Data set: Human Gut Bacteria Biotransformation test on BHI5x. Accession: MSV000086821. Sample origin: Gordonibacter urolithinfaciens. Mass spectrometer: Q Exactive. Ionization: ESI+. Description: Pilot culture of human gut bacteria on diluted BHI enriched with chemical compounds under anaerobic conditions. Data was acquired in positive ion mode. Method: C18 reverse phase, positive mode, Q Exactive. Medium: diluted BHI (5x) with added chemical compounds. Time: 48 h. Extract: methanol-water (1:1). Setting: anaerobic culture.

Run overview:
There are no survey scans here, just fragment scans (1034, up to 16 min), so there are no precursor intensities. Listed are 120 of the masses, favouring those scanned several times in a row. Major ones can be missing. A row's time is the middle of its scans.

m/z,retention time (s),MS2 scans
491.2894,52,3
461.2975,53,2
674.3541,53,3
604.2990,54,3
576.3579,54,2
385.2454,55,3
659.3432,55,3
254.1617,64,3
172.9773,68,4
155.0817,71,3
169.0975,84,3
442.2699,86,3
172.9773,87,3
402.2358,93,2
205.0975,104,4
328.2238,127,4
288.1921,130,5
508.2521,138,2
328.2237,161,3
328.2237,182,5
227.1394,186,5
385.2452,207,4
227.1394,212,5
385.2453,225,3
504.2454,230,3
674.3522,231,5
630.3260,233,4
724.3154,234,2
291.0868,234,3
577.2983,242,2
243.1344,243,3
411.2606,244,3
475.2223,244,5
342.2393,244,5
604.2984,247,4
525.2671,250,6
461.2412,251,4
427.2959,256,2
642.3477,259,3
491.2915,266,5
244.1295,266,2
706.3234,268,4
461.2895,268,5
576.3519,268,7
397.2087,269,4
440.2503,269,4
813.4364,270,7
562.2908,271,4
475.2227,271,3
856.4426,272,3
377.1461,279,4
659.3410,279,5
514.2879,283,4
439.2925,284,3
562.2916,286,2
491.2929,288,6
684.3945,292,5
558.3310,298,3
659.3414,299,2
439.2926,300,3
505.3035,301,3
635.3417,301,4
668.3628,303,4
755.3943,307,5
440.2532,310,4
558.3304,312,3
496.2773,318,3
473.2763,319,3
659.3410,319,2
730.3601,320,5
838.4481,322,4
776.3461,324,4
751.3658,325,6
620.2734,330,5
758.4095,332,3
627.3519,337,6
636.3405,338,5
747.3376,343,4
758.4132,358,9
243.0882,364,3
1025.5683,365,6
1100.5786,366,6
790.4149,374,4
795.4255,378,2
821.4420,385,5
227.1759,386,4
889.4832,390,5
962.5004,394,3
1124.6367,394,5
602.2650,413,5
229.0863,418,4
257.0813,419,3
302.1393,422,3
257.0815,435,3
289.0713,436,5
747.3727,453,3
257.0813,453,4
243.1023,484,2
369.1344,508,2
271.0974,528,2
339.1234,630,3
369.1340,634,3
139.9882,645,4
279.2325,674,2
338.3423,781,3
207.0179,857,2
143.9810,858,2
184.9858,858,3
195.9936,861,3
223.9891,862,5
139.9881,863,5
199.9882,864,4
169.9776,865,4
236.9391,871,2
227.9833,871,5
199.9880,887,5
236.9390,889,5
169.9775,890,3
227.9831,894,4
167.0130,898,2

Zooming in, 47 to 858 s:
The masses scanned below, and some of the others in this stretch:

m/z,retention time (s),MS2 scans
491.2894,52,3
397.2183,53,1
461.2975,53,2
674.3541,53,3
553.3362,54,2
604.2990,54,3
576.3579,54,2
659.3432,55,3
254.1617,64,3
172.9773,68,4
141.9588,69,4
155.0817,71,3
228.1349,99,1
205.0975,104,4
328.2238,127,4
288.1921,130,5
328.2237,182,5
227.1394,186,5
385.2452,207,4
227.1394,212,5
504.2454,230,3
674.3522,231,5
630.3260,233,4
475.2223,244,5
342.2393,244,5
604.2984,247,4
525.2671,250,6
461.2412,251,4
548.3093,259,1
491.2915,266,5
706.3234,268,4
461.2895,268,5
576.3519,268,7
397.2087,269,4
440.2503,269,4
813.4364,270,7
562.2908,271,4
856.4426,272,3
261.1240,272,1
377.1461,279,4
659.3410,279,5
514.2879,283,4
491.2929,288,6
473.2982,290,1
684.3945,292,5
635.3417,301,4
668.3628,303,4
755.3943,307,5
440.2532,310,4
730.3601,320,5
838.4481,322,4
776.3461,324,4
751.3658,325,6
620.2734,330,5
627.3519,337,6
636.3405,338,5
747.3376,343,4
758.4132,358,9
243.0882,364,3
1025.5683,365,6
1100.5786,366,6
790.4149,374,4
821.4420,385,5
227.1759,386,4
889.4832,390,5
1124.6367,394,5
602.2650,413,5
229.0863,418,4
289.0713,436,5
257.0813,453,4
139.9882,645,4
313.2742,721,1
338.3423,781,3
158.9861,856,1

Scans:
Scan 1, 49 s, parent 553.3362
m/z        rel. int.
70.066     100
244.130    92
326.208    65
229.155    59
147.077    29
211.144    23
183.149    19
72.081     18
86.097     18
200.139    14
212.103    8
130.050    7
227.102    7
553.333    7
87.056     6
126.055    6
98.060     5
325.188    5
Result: Assigned ions: 244.130 C10H18N3O4+, 70.066 C4H8N+. [M+H]+ of C26H44N6O7; a weak lead is CCC(C)C(NC(=O)C(N)CC(N)=O)C(=O)N1CCCC1C(=O)N1CCCC1C(=O)NC(CC(C)C)C(=O)O or something close to it. Likely class: Polypeptides.

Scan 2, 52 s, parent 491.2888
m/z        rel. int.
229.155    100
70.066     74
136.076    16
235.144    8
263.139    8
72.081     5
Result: C25H39N4O6+; most likely C25H38N4O6 as [M+H]+. No structure assigned.
Structure candidates for C25H38N4O6 [M+H]+, most likely first: tyrosyl-l-valyl-l-prolyl-l-leucine, CC(C)CC(NC(=O)C1CCCN1C(=O)C(NC(=O)C(N)Cc1ccc(O)cc1)C(C)C)C(=O)O, p=18%; CCC(C)C(NC(=O)C1CCCN1C(=O)C(NC(=O)C(N)Cc1ccc(O)cc1)C(C)C)C(=O)O (in silico), p=3%; other, p=79%

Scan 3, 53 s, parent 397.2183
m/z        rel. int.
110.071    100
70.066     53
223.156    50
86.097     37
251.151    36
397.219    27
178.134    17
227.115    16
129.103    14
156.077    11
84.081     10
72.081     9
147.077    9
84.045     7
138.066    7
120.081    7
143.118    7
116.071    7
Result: C17H29N6O5+; most likely C17H28N6O5 as [M+H]+. No structure assigned. Likely class: Polypeptides.

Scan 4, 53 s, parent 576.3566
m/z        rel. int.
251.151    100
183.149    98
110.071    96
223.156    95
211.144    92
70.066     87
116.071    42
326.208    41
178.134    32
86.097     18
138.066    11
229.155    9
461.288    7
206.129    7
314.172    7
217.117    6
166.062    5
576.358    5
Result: Small ions: 138.066 C6H8N3O+, 116.071 C5H10NO2+, 110.071 C5H8N3+, 86.097 C5H12N+, 70.066 C4H8N+. Often a marker: 110.071 (histidine immonium), 86.097 (leucine or isoleucine immonium), 70.066 (proline immonium); isomers are possible. No confident formula. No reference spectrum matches.

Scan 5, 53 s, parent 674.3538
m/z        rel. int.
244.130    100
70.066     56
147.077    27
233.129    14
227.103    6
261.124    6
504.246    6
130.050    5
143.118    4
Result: [M+H]+ of C32H47N7O9; a weak lead is CC(N)C(=O)NC(C(=O)N1CCCC1C(=O)NC(Cc1ccc(O)cc1)C(=O)N1CCCC1C(=O)NC(CCC(N)=O)C(=O)O)C(C)C or something close to it. Likely class: Carboxylic acids and derivatives.
Structure candidates for C32H47N7O9 [M+H]+, most likely first: CC(N)C(=O)NC(C(=O)N1CCCC1C(=O)NC(Cc1ccc(O)cc1)C(=O)N1CCCC1C(=O)NC(CCC(N)=O)C(=O)O)C(C)C, p=34%; other, p=66%

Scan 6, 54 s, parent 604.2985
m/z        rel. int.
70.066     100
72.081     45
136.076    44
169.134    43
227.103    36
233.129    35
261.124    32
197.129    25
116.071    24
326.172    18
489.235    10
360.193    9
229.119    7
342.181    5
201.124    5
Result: [M+H]+ of C29H41N5O9; a weak lead is beta-casochemotide-1, CC(C)C(NC(=O)C1CCCN1C(=O)C(N)Cc1ccc(O)cc1)C(=O)NC(CCC(=O)O)C(=O)N1CCCC1C(=O)O or something close to it. Likely class: Polypeptides.
Structure candidates for C29H41N5O9 [M+H]+, most likely first: beta-casochemotide-1, CC(C)C(NC(=O)C1CCCN1C(=O)C(N)Cc1ccc(O)cc1)C(=O)NC(CCC(=O)O)C(=O)N1CCCC1C(=O)O, p=45%; other, p=55%

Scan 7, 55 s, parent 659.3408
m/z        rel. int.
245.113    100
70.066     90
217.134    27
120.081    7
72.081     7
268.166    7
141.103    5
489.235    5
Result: [M+H]+ of C32H46N6O9; a weak lead is CC(NC(=O)C(N)C(C)C)C(=O)N1CCCC1C(=O)NC(Cc1ccccc1)C(=O)N1CCCC1C(=O)NC(CCC(=O)O)C(=O)O or something close to it. Likely class: Carboxylic acids and derivatives.
Structure candidates for C32H46N6O9 [M+H]+, most likely first: CC(NC(=O)C(N)C(C)C)C(=O)N1CCCC1C(=O)NC(Cc1ccccc1)C(=O)N1CCCC1C(=O)NC(CCC(=O)O)C(=O)O, p=43%; other, p=57%

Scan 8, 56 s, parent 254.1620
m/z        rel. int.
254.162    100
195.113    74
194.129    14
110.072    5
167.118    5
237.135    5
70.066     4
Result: [M+H]+ of C11H19N5O2; a weak lead is Verpacamide A, NC(N)=NCCCC1NC(=O)C2CCCN2C1=O or something close to it. Likely class: Carboxylic acids and derivatives.

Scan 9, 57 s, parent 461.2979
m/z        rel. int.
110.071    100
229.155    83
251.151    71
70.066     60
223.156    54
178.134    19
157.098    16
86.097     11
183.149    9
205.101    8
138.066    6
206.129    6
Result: Small ions: 157.098 C7H13N2O2+, 138.066 C6H8N3O+, 110.071 C5H8N3+, 86.097 C5H12N+, 70.066 C4H8N+. Often a marker: 110.071 (histidine immonium), 70.066 (proline immonium); isomers are possible. Ranked ion formulas (unconfirmed): C21H41N4O7+, score 0.41. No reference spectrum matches.

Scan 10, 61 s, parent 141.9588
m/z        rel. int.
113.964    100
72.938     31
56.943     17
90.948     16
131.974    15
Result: Likely inorganic or metal-containing ion.

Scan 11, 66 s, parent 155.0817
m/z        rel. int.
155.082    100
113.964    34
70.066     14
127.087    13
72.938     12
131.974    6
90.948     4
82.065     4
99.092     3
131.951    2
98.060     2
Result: Precursor loses CO to 127.087. Ion formula C7H11N2O2+; adduct and structure open.

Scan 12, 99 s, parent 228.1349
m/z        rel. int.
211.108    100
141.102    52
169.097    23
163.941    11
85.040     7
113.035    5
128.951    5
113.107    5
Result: Assigned ions: 211.108 C10H15N2O3+, 169.097 C8H13N2O2+, 141.102 C7H13N2O+, 113.107 C6H13N2+, 113.035 C4H5N2O2+, 85.040 C3H5N2O+. C10H18N3O3+; most likely C10H17N3O3 as [M+H]+. No structure assigned. Likely class: Carboxylic acids and derivatives.
Structure candidates for C10H17N3O3 [M+H]+, most likely first: Cordycedipeptide A, CCC(C)C1NC(=O)C(CC(N)=O)NC1=O, p=39%; CC(C)CC1NC(=O)C(CC(N)=O)NC1=O, p=20%; other, p=41%

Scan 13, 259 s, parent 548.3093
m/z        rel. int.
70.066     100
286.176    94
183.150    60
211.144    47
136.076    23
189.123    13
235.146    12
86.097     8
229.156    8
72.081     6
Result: Assigned ions: 286.176 C13H24N3O4+, 183.150 C10H19N2O+, 70.066 C4H8N+. Ion formula C27H42N5O7+; adduct and structure open. Likely class: Polypeptides.

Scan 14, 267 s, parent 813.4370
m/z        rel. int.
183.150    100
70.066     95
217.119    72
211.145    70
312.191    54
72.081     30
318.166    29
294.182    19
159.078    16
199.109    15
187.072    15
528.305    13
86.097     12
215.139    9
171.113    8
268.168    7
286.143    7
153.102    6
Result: C36H61N8O13+; most likely C36H60N8O13 as [M+H]+. No structure assigned. Likely class: Polypeptides.

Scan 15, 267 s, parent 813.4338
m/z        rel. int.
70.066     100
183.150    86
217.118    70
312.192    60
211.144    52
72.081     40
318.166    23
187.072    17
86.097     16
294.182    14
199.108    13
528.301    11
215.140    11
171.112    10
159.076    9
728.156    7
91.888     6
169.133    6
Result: C36H61N8O13+; most likely C36H60N8O13 as [M+H]+. No structure assigned. Likely class: Polypeptides.

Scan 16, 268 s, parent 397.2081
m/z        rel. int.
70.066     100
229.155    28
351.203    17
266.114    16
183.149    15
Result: Fragments: 351.203 C17H27N4O4+, 266.114 C12H16N3O4+, 229.155 C11H21N2O3+, 183.149 C10H19N2O+, 70.066 C4H8N+. C18H29N4O6+; most likely C18H28N4O6 as [M+H]+. No structure assigned. Likely class: Polypeptides.
Structure candidates for C18H28N4O6 [M+H]+, most likely first: CCC(C)C(NC(=O)C1CCCN1C(=O)CNC(=O)C1CCC(=O)N1)C(=O)O (in silico), p=11%; CC(C)CC(NC(=O)C1CCCN1C(=O)CNC(=O)C1CCC(=O)N1)C(=O)O (in silico), p=3%; other, p=86%

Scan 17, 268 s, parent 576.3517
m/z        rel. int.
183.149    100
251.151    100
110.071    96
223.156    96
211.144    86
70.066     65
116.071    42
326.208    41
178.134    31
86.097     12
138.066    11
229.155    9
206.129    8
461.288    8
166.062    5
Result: C28H46N7O6+; most likely C28H45N7O6 as [M+H]+. No structure assigned. Likely class: Polypeptides.

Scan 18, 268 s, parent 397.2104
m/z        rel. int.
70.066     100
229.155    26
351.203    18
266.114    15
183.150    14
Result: C18H29N4O6+; most likely C18H28N4O6 as [M+H]+. No structure assigned. Likely class: Polypeptides.
Structure candidates for C18H28N4O6 [M+H]+, most likely first: CCC(C)C(NC(=O)C1CCCN1C(=O)CNC(=O)C1CCC(=O)N1)C(=O)O (in silico), p=11%; CC(C)CC(NC(=O)C1CCCN1C(=O)CNC(=O)C1CCC(=O)N1)C(=O)O (in silico), p=3%; other, p=86%

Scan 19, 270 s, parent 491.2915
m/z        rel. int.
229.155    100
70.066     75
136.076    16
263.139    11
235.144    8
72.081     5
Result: C30H39N2O4+ fits the precursor's mass; [M+H]+ of C30H38N2O4. Structure not assigned.

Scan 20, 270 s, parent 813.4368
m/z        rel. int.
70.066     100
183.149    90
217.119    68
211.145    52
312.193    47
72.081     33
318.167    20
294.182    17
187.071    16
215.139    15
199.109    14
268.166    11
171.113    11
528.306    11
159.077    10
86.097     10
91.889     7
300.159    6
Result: Fragment formulas: 183.149 C10H19N2O+, 70.066 C4H8N+. C36H61N8O13+; most likely C36H60N8O13 as [M+H]+. No structure assigned. Likely class: Polypeptides.

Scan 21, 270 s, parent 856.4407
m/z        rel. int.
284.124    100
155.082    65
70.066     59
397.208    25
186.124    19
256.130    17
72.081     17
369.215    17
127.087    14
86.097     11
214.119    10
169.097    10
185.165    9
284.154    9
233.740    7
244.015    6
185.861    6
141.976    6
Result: Ion formula C37H62N9O14+; adduct and structure open.

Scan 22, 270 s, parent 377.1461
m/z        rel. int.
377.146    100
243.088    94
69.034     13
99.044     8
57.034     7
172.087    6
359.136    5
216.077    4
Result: Peaks explained: 243.088 C12H11N4O2+, 99.044 C5H7O2+, 69.034 C4H5O+, 57.034 C3H5O+. [M+H]+ of Riboflavin (C17H20N4O6); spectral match. Cc1cc2nc3c(O)nc(=O)nc-3n(CC(O)C(O)C(O)CO)c2cc1C A positional isomer or stereoisomer could give the same spectrum. Class: Pteridines and derivatives.

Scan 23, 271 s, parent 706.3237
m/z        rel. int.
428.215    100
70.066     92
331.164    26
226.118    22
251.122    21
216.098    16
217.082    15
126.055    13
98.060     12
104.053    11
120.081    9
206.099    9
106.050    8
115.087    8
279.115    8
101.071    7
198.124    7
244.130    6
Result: C32H48N7O9S+; most likely C32H47N7O9S as [M+H]+. No structure assigned. Likely class: Polypeptides.
Structure candidates for C32H47N7O9S [M+H]+, most likely first: CSCCC(N)C(=O)NC(Cc1ccccc1)C(=O)N1CCCC1C(=O)N1CCCC1C(=O)NC(CCC(N)=O)C(=O)NC(CO)C(=O)O (in silico), p=18%; other, p=82%

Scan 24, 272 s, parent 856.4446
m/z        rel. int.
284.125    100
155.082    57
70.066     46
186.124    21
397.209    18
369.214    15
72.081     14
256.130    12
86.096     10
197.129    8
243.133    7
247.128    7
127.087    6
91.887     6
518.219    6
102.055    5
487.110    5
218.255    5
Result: Assigned product ions: 284.125 C12H18N3O5+, 186.124 C8H16N3O2+, 155.082 C7H11N2O2+, 86.096 C5H12N+, 72.081 C4H10N+, 70.066 C4H8N+. C37H62N9O14+; most likely C37H61N9O14 as [M+H]+. No structure assigned. Likely class: Carboxylic acids and derivatives.

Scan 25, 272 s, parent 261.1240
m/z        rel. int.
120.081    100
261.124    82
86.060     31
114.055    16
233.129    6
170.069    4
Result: Assigned ions: 233.129 C13H17N2O2+, 120.081 C8H10N+, 114.055 C5H8NO2+. C14H16N2O3, [M+H]+: cyclo(Phe-4-Hyp) or an isomer (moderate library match). O=C1NC(Cc2ccccc2)C(=O)N2CC(O)CC12 The spectrum does not separate it from cyclo(-L-Phe-D-6-Hyp) (O=C1C(Cc2ccccc2)NC(=O)C2(O)CCCN12). Class: Carboxylic acids and derivatives.

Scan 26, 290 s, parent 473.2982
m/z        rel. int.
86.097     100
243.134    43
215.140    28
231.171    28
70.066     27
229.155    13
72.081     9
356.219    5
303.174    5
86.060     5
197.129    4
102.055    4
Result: C22H41N4O7+; most likely C22H40N4O7 as [M+H]+. No structure assigned.

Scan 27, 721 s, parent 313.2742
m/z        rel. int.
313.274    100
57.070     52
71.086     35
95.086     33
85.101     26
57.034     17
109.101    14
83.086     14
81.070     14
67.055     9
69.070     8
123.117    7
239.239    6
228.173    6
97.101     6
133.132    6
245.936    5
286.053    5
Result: Probably MG 16:0, C19H38O4, as [M+H-H2O]+.

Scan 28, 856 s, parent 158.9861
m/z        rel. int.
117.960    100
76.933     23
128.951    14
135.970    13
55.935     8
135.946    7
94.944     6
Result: Likely inorganic or metal-containing ion.

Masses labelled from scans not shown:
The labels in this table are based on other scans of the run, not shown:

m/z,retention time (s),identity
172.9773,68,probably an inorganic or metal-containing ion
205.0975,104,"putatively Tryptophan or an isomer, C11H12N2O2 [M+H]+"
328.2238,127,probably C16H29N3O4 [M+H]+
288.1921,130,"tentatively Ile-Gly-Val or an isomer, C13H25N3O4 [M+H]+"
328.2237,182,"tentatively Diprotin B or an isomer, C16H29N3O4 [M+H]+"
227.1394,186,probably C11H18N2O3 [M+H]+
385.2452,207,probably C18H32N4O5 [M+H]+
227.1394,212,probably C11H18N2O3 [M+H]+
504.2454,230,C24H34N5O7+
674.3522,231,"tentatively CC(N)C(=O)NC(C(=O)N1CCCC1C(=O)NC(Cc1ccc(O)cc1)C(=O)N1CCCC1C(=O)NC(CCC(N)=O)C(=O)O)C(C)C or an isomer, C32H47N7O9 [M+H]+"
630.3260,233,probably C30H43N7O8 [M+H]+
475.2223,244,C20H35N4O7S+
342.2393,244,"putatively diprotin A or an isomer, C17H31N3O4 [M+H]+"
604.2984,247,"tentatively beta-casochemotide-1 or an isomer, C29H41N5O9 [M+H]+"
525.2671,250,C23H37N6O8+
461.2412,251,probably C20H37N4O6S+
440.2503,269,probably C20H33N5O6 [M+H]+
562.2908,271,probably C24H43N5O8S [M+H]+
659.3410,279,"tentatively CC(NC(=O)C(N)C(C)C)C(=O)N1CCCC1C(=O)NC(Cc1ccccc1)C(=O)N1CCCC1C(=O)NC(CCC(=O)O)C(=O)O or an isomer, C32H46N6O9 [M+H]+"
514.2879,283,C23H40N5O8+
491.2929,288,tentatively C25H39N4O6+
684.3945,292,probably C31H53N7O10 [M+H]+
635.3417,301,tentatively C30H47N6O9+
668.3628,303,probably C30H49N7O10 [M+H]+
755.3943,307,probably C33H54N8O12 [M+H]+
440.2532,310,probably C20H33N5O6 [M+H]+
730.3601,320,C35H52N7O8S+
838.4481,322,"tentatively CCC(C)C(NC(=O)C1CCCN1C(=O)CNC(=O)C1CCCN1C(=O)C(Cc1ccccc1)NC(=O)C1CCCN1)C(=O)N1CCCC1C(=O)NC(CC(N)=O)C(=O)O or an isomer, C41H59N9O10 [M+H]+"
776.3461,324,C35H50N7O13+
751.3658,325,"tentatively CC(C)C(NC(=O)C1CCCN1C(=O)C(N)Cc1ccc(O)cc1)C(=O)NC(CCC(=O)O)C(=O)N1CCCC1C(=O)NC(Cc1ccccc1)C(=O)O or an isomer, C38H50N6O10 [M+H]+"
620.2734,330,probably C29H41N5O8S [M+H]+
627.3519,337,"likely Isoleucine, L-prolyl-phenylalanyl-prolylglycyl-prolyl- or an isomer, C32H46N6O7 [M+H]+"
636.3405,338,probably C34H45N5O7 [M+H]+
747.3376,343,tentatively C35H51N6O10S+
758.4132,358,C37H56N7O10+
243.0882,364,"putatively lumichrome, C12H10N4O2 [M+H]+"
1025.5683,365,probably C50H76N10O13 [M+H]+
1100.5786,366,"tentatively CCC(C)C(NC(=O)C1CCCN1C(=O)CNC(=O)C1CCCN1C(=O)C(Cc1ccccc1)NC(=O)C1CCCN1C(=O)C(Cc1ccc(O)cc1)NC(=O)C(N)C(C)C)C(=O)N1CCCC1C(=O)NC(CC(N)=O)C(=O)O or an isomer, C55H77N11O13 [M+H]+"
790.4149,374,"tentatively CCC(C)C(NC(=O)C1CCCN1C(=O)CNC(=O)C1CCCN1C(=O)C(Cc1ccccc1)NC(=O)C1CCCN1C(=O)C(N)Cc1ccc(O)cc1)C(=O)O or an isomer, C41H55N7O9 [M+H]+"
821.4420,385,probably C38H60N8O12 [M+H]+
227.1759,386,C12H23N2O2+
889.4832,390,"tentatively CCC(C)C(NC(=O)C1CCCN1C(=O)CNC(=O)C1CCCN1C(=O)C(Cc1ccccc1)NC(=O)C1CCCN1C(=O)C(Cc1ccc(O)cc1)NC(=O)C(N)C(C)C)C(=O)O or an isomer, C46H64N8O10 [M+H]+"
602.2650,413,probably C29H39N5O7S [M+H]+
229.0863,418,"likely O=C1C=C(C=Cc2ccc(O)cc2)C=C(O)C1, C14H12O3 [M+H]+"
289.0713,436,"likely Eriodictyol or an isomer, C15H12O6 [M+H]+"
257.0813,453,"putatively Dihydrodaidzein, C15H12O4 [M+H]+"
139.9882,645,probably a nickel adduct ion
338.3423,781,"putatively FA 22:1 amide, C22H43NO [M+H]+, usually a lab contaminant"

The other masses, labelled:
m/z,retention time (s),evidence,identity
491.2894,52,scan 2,probably C25H38N4O6 [M+H]+
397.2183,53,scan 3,probably C17H28N6O5 [M+H]+
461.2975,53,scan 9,not assigned
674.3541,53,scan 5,"tentatively CC(N)C(=O)NC(C(=O)N1CCCC1C(=O)NC(Cc1ccc(O)cc1)C(=O)N1CCCC1C(=O)NC(CCC(N)=O)C(=O)O)C(C)C or an isomer, C32H47N7O9 [M+H]+"
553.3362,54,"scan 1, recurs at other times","tentatively CCC(C)C(NC(=O)C(N)CC(N)=O)C(=O)N1CCCC1C(=O)N1CCCC1C(=O)NC(CC(C)C)C(=O)O or an isomer, C26H44N6O7 [M+H]+ (perhaps background, or a peak's tail)"
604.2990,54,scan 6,"tentatively beta-casochemotide-1 or an isomer, C29H41N5O9 [M+H]+"
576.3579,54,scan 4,not assigned
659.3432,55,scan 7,"tentatively CC(NC(=O)C(N)C(C)C)C(=O)N1CCCC1C(=O)NC(Cc1ccccc1)C(=O)N1CCCC1C(=O)NC(CCC(=O)O)C(=O)O or an isomer, C32H46N6O9 [M+H]+"
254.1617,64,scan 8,"tentatively Verpacamide A or an isomer, C11H19N5O2 [M+H]+"
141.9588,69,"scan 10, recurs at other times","probably an inorganic or metal-containing ion (perhaps background, or a peak's tail)"
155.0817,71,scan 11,probably C7H11N2O2+
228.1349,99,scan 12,probably C10H17N3O3 [M+H]+
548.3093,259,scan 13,C27H42N5O7+
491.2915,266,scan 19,probably C30H38N2O4 [M+H]+
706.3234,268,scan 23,probably C32H47N7O9S [M+H]+
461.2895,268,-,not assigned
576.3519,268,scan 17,probably C28H45N7O6 [M+H]+
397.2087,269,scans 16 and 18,probably C18H28N4O6 [M+H]+
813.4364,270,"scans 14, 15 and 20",probably C36H60N8O13 [M+H]+
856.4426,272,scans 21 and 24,probably C37H61N9O14 [M+H]+
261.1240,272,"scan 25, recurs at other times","tentatively cyclo(Phe-4-Hyp) or an isomer, C14H16N2O3 [M+H]+ (perhaps background, or a peak's tail)"
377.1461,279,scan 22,"putatively Riboflavin, C17H20N4O6 [M+H]+"
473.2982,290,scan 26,probably C22H40N4O7 [M+H]+
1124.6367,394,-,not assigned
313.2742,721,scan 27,"likely MG 16:0, C19H38O4 [M+H-H2O]+"
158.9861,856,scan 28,probably an inorganic or metal-containing ion